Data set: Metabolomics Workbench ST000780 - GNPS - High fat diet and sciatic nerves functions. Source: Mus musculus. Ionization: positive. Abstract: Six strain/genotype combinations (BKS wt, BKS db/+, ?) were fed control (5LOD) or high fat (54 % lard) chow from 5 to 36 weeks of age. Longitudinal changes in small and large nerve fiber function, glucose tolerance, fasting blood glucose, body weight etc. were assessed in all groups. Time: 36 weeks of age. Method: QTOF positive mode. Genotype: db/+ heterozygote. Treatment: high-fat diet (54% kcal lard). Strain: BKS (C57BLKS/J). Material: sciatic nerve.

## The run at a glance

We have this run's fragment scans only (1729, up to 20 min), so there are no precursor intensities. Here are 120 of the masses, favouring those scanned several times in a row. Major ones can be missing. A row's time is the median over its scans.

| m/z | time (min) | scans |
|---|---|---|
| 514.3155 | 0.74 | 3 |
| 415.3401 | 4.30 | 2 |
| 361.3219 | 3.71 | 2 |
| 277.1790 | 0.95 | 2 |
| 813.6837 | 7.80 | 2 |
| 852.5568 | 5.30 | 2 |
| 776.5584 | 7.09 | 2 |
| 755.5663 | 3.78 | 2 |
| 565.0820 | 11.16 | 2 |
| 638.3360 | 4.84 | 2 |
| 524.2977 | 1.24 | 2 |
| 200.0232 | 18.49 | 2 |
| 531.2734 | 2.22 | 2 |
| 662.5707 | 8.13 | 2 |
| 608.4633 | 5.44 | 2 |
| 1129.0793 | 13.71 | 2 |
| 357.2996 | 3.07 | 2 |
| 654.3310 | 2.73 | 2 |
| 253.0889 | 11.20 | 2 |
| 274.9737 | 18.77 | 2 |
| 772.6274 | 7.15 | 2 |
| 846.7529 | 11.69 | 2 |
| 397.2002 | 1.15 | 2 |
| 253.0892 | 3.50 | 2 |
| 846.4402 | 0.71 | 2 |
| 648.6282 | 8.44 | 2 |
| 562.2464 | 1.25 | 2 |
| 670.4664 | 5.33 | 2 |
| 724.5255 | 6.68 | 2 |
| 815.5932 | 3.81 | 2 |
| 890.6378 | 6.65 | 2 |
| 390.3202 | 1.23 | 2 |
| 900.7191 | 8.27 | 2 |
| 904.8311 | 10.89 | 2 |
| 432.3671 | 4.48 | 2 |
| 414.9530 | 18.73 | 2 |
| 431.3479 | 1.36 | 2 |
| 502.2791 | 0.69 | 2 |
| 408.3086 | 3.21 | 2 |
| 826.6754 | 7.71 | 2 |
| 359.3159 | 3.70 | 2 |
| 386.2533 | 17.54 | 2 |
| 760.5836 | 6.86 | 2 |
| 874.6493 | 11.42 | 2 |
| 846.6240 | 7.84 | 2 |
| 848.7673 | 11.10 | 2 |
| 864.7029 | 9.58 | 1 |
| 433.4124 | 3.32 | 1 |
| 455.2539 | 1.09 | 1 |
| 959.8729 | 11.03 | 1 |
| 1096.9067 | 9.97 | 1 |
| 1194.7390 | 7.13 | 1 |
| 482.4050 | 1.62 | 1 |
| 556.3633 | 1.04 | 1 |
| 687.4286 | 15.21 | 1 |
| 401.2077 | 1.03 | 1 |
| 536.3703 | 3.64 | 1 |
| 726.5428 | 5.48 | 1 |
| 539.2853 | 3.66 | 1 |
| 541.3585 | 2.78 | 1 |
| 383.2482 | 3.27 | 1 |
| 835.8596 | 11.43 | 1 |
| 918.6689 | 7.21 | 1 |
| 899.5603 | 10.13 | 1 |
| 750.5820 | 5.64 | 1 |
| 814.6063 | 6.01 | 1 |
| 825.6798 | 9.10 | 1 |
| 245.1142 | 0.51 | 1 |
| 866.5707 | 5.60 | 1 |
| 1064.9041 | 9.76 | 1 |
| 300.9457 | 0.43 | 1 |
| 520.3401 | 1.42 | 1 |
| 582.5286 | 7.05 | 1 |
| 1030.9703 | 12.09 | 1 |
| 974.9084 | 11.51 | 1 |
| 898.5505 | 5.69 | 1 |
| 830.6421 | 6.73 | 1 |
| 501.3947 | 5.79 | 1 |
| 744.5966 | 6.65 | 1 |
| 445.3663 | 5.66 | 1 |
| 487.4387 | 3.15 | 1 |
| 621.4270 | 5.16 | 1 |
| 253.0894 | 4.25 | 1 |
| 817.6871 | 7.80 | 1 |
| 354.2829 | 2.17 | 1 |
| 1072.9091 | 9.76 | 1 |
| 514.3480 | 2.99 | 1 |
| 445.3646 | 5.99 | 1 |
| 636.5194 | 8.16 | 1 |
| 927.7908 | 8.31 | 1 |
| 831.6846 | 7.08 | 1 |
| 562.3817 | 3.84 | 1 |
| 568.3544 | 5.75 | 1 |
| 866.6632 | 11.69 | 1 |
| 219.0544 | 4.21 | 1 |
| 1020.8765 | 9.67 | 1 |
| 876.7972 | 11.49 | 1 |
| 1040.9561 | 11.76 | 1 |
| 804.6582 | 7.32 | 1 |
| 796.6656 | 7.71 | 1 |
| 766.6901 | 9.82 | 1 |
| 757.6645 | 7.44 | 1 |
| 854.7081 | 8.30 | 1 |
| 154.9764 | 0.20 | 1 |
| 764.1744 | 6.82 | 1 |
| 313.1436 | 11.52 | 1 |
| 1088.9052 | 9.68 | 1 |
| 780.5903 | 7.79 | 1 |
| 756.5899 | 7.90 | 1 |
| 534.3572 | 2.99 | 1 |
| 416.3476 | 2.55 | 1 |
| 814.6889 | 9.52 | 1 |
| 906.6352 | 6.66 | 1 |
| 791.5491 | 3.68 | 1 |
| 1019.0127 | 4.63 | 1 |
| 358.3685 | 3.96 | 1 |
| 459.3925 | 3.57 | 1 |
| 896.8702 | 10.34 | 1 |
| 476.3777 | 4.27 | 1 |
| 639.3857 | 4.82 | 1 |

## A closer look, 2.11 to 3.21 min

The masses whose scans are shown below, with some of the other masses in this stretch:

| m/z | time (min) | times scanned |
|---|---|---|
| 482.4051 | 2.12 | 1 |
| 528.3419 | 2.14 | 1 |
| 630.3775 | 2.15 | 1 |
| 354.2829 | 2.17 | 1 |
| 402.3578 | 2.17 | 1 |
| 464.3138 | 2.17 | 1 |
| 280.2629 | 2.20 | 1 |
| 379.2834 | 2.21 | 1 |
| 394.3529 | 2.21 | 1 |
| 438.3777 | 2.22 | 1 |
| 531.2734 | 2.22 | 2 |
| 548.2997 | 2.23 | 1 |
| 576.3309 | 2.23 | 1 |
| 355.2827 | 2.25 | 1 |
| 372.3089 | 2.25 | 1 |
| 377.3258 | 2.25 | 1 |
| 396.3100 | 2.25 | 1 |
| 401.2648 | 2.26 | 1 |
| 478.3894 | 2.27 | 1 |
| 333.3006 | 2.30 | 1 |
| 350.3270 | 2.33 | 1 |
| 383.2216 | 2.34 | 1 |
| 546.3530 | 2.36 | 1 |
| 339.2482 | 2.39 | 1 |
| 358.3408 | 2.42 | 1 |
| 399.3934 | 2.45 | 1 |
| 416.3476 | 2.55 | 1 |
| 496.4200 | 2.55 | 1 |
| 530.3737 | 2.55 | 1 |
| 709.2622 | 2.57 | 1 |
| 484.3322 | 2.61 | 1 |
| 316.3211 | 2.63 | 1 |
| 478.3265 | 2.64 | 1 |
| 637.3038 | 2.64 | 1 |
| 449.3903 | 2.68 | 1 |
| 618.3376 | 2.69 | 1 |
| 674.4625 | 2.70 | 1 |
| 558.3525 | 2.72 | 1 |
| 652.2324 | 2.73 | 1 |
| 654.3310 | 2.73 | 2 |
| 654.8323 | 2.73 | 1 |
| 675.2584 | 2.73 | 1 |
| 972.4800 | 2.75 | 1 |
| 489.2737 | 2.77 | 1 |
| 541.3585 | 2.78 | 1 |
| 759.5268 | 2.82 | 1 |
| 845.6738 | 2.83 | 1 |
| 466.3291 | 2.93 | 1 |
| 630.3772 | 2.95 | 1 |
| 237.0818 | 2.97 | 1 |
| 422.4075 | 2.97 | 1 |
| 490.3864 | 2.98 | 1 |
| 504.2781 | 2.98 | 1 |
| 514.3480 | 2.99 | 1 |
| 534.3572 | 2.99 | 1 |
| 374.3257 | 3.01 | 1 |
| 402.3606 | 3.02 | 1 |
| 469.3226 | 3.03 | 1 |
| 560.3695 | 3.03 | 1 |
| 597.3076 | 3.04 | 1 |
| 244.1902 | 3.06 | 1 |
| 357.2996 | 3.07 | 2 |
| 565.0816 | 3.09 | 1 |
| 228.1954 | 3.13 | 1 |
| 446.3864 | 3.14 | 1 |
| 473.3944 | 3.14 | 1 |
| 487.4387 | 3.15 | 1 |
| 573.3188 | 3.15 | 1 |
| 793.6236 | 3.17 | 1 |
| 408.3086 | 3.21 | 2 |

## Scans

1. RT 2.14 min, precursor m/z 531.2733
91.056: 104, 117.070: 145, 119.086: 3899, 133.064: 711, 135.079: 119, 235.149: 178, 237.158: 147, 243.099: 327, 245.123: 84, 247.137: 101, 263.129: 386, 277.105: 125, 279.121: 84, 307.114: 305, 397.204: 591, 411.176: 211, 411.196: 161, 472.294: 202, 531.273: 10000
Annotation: Tentative composition C33H39O6+. Another ion of the same compound would help confirm this. Estimated probability 0.69.
Fragment ions:
  119.086: C9H11+
  133.064: C9H9O+
  235.149: C18H19+
  263.129: C15H19O4+
  397.204: C24H29O5+
  411.196: C28H27O3+
  531.273: precursor

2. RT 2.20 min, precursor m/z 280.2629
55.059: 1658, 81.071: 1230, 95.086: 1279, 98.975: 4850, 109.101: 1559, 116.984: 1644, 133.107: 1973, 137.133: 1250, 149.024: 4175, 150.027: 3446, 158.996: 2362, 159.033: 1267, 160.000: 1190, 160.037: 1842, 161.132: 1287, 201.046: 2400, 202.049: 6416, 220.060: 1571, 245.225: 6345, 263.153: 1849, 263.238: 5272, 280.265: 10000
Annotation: The ion is C18H34NO+.

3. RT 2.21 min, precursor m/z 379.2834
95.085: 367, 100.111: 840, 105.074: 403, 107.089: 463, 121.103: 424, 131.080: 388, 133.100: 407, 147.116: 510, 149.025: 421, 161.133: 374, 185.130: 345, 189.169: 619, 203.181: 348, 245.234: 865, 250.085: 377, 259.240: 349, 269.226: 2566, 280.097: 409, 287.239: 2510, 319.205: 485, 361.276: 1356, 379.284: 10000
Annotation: Tentative composition C23H39O4+. A better scan would help confirm this. Estimated probability 0.83.
Fragment ions:
  95.085: C7H11+
  161.133: C12H17+
  203.181: C15H23+
  269.226: C20H29+
  287.239: C20H31O+
  361.276: C23H37O3+
  379.284: precursor

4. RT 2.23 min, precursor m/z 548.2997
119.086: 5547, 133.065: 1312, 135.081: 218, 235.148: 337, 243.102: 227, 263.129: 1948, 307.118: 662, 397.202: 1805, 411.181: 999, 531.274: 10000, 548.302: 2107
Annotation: Ion C33H42NO6+, likely [M+NH4]+ of C33H38O6; structure open. Estimated probability 0.90.
Fragment ions:
  119.086: C9H11+
  133.065: C9H9O+
  263.129: C15H19O4+
  307.118: C16H19O6+
  397.202: C24H29O5+
  411.181: C24H27O6+
  531.274: C33H39O6+
  548.302: precursor

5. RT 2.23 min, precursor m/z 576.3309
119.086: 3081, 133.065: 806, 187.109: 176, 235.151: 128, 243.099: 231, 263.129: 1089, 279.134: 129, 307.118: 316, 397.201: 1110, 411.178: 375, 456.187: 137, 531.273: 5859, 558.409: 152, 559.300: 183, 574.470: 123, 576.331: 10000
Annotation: Precursor loses C2H7N to 531.273. Low-mass fragments fit 119.086 C9H11+. Formula: undetermined. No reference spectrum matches.

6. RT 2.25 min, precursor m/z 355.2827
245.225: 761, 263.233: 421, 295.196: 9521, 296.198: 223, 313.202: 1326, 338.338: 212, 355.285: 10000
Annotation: The ion is C21H39O4+. Another ion of the same compound would help confirm this.

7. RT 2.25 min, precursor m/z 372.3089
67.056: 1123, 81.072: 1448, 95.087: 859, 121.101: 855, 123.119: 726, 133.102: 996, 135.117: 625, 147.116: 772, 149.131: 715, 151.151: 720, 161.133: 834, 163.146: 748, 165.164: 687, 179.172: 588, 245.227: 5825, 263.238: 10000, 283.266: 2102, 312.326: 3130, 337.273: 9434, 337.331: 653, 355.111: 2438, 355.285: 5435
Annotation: The ion is C21H42NO4+. Estimated probability 1.00.
Fragment ions:
  121.101: C9H13+
  133.102: C10H13+
  135.117: C10H15+
  161.133: C12H17+
  165.164: C12H21+
  245.227: C18H29+
  263.238: C18H31O+
  283.266: C18H35O2+
  337.273: C21H37O3+
  355.285: C21H39O4+

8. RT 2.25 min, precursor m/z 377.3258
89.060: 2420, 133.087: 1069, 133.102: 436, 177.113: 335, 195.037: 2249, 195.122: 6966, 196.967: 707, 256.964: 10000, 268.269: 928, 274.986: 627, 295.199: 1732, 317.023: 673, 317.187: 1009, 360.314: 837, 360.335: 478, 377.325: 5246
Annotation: Tentative composition C21H45O5+.

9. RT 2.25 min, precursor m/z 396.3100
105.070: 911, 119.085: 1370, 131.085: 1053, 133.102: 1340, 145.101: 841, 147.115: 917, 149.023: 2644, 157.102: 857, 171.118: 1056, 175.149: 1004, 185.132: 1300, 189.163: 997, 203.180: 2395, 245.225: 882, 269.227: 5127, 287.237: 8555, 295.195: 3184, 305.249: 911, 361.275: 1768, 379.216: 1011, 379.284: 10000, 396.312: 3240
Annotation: A weak lead: MG 20:4, C23H38O4, [M+NH4]+. Estimated probability 0.65.
Fragment ions:
  105.070: C8H9+
  119.085: C9H11+
  131.085: C10H11+
  133.102: C10H13+
  145.101: C11H13+
  149.023: C8H5O3+
  157.102: C12H13+
  171.118: C13H15+
  175.149: C13H19+
  185.132: C14H17+
  189.163: C14H21+
  203.180: C15H23+
  269.227: C20H29+
  287.237: C20H31O+
  305.249: C20H33O2+
  361.275: C23H37O3+
  379.284: C23H39O4+
  396.312: precursor

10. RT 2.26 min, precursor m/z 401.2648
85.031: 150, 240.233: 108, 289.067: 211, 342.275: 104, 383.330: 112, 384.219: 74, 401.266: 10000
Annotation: Elutes with scan 9, and together they fit one molecule, C23H38O4, as [M+NH4]+ there and [M+Na]+ here. That would make the ion C23H38NaO4+.

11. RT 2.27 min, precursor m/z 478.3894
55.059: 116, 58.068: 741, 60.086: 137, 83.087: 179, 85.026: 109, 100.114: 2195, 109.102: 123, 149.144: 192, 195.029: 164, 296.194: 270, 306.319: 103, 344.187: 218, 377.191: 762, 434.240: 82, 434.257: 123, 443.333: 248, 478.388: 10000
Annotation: Low-mass fragments fit 109.102 C8H13+, 83.087 C6H11+. Formula: undetermined. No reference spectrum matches.

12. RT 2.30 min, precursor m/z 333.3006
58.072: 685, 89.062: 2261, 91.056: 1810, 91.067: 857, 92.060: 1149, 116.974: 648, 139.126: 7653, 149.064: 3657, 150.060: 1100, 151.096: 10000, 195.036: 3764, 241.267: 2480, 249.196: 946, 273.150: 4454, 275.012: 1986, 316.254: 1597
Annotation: Tentative composition C19H41O4+. A better scan would help confirm this.

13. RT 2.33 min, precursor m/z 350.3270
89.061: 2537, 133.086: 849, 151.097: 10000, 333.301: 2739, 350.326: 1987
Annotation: Tentatively 2-[2-(2-tridecoxyethoxy)ethoxy]ethanol, CCCCCCCCCCCCCOCCOCCOCCO or a related isomer (C19H40O4, [M+NH4]+). Estimated probability 0.51. Class: Organooxygen compounds.
Fragment ions:
  151.097: C6H15O4+
  333.301: C19H41O4+
  350.326: precursor

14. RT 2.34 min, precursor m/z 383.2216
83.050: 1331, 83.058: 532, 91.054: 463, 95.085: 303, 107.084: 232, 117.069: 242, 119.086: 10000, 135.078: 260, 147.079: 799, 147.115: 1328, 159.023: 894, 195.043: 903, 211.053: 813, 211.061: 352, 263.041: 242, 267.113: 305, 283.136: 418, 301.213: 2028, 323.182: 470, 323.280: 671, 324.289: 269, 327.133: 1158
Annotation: Low-mass fragments fit 119.086 C9H11+, 83.050 C5H7O+. Formula: undetermined. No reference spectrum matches.

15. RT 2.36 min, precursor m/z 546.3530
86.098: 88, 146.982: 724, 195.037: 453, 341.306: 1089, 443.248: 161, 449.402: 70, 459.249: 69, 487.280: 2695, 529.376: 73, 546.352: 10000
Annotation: Likely the lipid LPC 18:0 (C26H54NO7P, [M+Na]+). Estimated probability 0.73.
Fragment ions:
  146.982: C2H5NaO4P+
  341.306: C21H41O3+
  487.280: C23H45NaO7P+
  546.352: precursor

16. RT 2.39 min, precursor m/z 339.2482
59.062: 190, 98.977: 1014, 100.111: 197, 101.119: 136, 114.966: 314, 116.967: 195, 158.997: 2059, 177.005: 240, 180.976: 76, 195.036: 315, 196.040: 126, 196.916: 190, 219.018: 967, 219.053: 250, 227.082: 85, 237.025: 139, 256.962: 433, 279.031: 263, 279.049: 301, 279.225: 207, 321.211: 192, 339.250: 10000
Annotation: Tentative composition C18H36NaO4+. Another ion of the same compound would help confirm this.

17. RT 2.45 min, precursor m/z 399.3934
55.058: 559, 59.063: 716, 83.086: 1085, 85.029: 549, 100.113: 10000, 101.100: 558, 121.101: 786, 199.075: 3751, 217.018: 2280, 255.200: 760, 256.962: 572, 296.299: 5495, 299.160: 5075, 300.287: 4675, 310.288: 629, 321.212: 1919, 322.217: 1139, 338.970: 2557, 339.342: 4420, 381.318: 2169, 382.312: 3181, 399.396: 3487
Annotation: Low-mass fragments fit 121.101 C9H13+, 100.113 C6H14N+, 85.029 C4H5O2+, 83.086 C6H11+. Formula: undetermined. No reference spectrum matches.

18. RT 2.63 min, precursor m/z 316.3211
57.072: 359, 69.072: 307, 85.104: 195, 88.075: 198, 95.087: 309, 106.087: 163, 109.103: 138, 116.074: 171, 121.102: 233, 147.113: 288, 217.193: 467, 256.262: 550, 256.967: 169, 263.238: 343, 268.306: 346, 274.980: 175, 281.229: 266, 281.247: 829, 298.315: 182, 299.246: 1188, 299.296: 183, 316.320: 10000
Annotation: Tentative composition C19H42NO2+.

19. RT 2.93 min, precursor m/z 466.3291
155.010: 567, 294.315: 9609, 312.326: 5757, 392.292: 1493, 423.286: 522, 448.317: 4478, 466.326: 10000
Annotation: LPE O-18:1, C23H48NO6P, [M+H]+ (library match). (ether lysophosphatidylethanolamine).
Fragment ions:
  155.010: C3H8O5P+
  294.315: C20H40N+
  312.326: C20H42NO+
  392.292: C20H43NO4P+
  466.326: precursor

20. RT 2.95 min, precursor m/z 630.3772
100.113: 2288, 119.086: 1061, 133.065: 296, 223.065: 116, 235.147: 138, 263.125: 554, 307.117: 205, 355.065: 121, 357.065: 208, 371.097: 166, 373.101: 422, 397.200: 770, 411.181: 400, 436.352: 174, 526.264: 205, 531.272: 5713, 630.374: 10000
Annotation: Low-mass fragments fit 119.086 C9H11+, 100.113 C6H14N+. Formula: undetermined. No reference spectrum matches.

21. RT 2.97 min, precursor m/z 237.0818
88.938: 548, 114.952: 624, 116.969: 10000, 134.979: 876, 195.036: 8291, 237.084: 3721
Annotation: Likely inorganic or metal-containing ion. Estimated probability 0.93.

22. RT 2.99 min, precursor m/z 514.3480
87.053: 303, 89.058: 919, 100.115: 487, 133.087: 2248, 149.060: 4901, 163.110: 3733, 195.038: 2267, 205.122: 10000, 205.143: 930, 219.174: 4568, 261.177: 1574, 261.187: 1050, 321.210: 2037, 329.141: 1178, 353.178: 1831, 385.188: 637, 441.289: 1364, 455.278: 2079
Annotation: The ion is C31H48NO5+. Estimated probability 0.95.
Fragment ions:
  149.060: C9H9O2+
  205.122: C13H17O2+
  205.143: C10H21O4+
  219.174: C15H23O+
  321.210: C22H27NO+•
  329.141: C19H21O5+
  441.289: C27H39NO4+•
  455.278: C28H39O5+

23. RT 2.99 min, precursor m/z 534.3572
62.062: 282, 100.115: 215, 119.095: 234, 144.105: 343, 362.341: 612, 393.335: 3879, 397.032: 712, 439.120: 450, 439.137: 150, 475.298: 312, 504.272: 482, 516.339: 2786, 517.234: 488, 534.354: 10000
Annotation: Lipid: LPE 22:2 (C27H52NO7P, [M+H]+).
Fragment ions:
  362.341: C24H44NO+
  393.335: C25H45O3+
  534.354: precursor

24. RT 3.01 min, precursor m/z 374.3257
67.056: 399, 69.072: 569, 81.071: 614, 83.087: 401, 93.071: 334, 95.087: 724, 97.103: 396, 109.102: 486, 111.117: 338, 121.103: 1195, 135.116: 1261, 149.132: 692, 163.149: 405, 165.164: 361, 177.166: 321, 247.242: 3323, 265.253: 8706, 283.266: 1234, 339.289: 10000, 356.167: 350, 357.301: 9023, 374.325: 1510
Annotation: [M+NH4]+ of MG 18:1, C21H40O4. Estimated probability 0.91.
Fragment ions:
  95.087: C7H11+
  109.102: C8H13+
  121.103: C9H13+
  135.116: C10H15+
  149.132: C11H17+
  163.149: C12H19+
  247.242: C18H31+
  265.253: C18H33O+
  339.289: C21H39O3+
  357.301: C21H41O4+
  374.325: precursor

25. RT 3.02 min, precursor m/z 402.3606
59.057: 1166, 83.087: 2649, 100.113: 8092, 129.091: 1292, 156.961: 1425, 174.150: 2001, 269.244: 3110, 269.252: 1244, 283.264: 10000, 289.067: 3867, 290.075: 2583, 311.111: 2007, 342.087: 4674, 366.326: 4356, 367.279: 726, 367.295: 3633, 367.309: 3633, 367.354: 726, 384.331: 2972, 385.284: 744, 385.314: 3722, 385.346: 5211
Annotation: Low-mass fragments fit 100.113 C6H14N+, 83.087 C6H11+. Formula: undetermined. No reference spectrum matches.

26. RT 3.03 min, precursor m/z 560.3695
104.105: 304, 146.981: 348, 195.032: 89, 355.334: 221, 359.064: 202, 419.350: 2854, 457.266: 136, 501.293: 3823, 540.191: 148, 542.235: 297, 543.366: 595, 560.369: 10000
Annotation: Likely the lipid LPC 19:0 (C27H56NO7P, [M+Na]+). Estimated probability 0.72.
Fragment ions:
  146.981: C2H5NaO4P+
  419.350: C25H48NaO3+
  501.293: C24H47NaO7P+
  560.369: precursor

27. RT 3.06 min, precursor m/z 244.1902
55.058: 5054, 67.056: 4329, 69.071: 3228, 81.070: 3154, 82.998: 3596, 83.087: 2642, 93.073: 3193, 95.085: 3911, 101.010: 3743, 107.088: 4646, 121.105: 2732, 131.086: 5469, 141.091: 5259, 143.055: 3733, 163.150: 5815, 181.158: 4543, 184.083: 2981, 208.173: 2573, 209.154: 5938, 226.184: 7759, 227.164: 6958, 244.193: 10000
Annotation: The ion is C13H26NO3+.

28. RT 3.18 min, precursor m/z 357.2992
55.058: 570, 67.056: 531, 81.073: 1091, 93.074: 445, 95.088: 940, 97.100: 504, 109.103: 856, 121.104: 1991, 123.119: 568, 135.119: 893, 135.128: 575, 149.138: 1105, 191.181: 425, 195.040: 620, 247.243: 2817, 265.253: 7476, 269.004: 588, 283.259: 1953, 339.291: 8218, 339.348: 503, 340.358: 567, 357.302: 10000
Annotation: Elutes with scan 24, and the two masses fit one molecule, C21H40O4, as [M+NH4]+ there and [M+H]+ here. That would make the ion C21H41O4+.
Fragment ions:
  247.243: C18H31+
  265.253: C18H33O+
  339.291: C21H39O3+
  357.302: precursor

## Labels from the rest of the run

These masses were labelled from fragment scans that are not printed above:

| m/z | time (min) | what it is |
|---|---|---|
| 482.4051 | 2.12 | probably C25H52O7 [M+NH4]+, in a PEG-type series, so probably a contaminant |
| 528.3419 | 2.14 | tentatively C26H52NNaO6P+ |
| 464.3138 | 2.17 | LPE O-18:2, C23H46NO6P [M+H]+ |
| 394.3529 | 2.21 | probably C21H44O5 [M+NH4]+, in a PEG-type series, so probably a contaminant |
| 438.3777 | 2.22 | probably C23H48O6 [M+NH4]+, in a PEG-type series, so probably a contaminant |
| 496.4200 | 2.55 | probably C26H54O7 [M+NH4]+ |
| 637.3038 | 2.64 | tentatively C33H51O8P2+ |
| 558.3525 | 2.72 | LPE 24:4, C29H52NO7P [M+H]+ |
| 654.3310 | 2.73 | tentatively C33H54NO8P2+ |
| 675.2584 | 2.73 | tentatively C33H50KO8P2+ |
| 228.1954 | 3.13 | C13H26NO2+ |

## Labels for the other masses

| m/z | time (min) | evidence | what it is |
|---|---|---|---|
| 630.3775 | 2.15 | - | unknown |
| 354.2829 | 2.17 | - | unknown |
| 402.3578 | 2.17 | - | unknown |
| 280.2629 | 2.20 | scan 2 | probably C18H34NO+ |
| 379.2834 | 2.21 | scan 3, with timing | probably [M+H]+ of the molecule that gives 396.3100 (tentatively MG 20:4) |
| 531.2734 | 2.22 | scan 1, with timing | probably [M+H]+ of the molecule that gives 548.2997 (C33H38O6) |
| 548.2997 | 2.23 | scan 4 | probably C33H38O6 [M+NH4]+ |
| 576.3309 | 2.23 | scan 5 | unknown |
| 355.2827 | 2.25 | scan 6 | probably C21H39O4+ |
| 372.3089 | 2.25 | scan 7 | C21H42NO4+ |
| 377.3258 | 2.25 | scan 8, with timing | probably [M+H]+ of the molecule that gives 394.3529 (C21H44O5), in a PEG-type series, so probably a contaminant |
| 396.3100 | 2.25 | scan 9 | tentatively MG 20:4, C23H38O4 [M+NH4]+ |
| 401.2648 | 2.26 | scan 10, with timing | probably [M+Na]+ of the molecule that gives 396.3100 (tentatively MG 20:4) |
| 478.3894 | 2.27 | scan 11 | unknown |
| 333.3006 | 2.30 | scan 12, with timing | probably [M+H]+ of the molecule that gives 350.3270 (tentatively 2-[2-(2-tridecoxyethoxy)ethoxy]ethanol or an isomer), usually a lab contaminant |
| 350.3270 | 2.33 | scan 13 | tentatively 2-[2-(2-tridecoxyethoxy)ethoxy]ethanol or an isomer, C19H40O4 [M+NH4]+, usually a lab contaminant |
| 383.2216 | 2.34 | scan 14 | unknown |
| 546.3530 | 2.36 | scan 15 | likely LPC 18:0, C26H54NO7P [M+Na]+ |
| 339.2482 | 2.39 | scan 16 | tentatively C18H36NaO4+ |
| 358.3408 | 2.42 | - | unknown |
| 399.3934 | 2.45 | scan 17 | unknown |
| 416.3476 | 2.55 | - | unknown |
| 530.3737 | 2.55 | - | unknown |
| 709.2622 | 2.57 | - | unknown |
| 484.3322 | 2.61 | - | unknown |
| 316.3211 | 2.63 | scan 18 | tentatively C19H42NO2+ |
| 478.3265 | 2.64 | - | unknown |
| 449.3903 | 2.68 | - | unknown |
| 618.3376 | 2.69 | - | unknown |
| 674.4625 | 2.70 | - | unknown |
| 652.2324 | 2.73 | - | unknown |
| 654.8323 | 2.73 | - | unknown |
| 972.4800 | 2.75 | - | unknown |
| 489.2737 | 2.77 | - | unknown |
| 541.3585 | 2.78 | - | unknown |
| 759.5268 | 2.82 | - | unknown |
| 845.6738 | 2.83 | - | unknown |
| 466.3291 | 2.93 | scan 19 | putatively LPE O-18:1, C23H48NO6P [M+H]+ |
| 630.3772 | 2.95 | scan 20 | unknown |
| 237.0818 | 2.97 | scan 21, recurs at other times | probably an inorganic or metal-containing ion (perhaps background, or a peak's tail) |
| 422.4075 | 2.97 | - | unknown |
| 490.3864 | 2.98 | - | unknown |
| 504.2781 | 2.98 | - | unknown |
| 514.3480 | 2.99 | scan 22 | C31H48NO5+ |
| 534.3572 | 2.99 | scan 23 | LPE 22:2, C27H52NO7P [M+H]+ |
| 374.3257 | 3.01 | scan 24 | MG 18:1, C21H40O4 [M+NH4]+ |
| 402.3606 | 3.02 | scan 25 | unknown |
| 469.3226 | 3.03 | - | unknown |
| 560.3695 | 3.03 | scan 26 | likely LPC 19:0, C27H56NO7P [M+Na]+ |
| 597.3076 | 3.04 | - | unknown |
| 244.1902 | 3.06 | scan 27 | probably C13H26NO3+ |
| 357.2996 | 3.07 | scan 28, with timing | probably [M+H]+ of the molecule that gives 374.3257 (MG 18:1) |
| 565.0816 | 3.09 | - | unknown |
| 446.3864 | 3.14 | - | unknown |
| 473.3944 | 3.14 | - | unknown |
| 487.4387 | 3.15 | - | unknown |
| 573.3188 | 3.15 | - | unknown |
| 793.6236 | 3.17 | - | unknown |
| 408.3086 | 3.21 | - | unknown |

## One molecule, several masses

- At 2.21 min, 2 masses probably come from one molecule, C21H44O5, in a PEG-type series, so probably a contaminant: 394.3529 [M+NH4]+ and 377.3258 [M+H]+.
- At 2.23 min, 2 masses probably come from one molecule, C33H38O6: 548.2997 [M+NH4]+ and 531.2734 [M+H]+.
- At 2.25 min, 3 masses probably come from one molecule, tentatively MG 20:4 (C23H38O4): 396.3100 [M+NH4]+, 379.2834 [M+H]+ and 401.2648 [M+Na]+.
- At 2.33 min, 2 masses probably come from one molecule, tentatively 2-[2-(2-tridecoxyethoxy)ethoxy]ethanol or an isomer (C19H40O4), usually a lab contaminant: 350.3270 [M+NH4]+ and 333.3006 [M+H]+.
- At 3.01 min, 2 masses probably come from one molecule, MG 18:1 (C21H40O4): 374.3257 [M+NH4]+ and 357.2996 [M+H]+.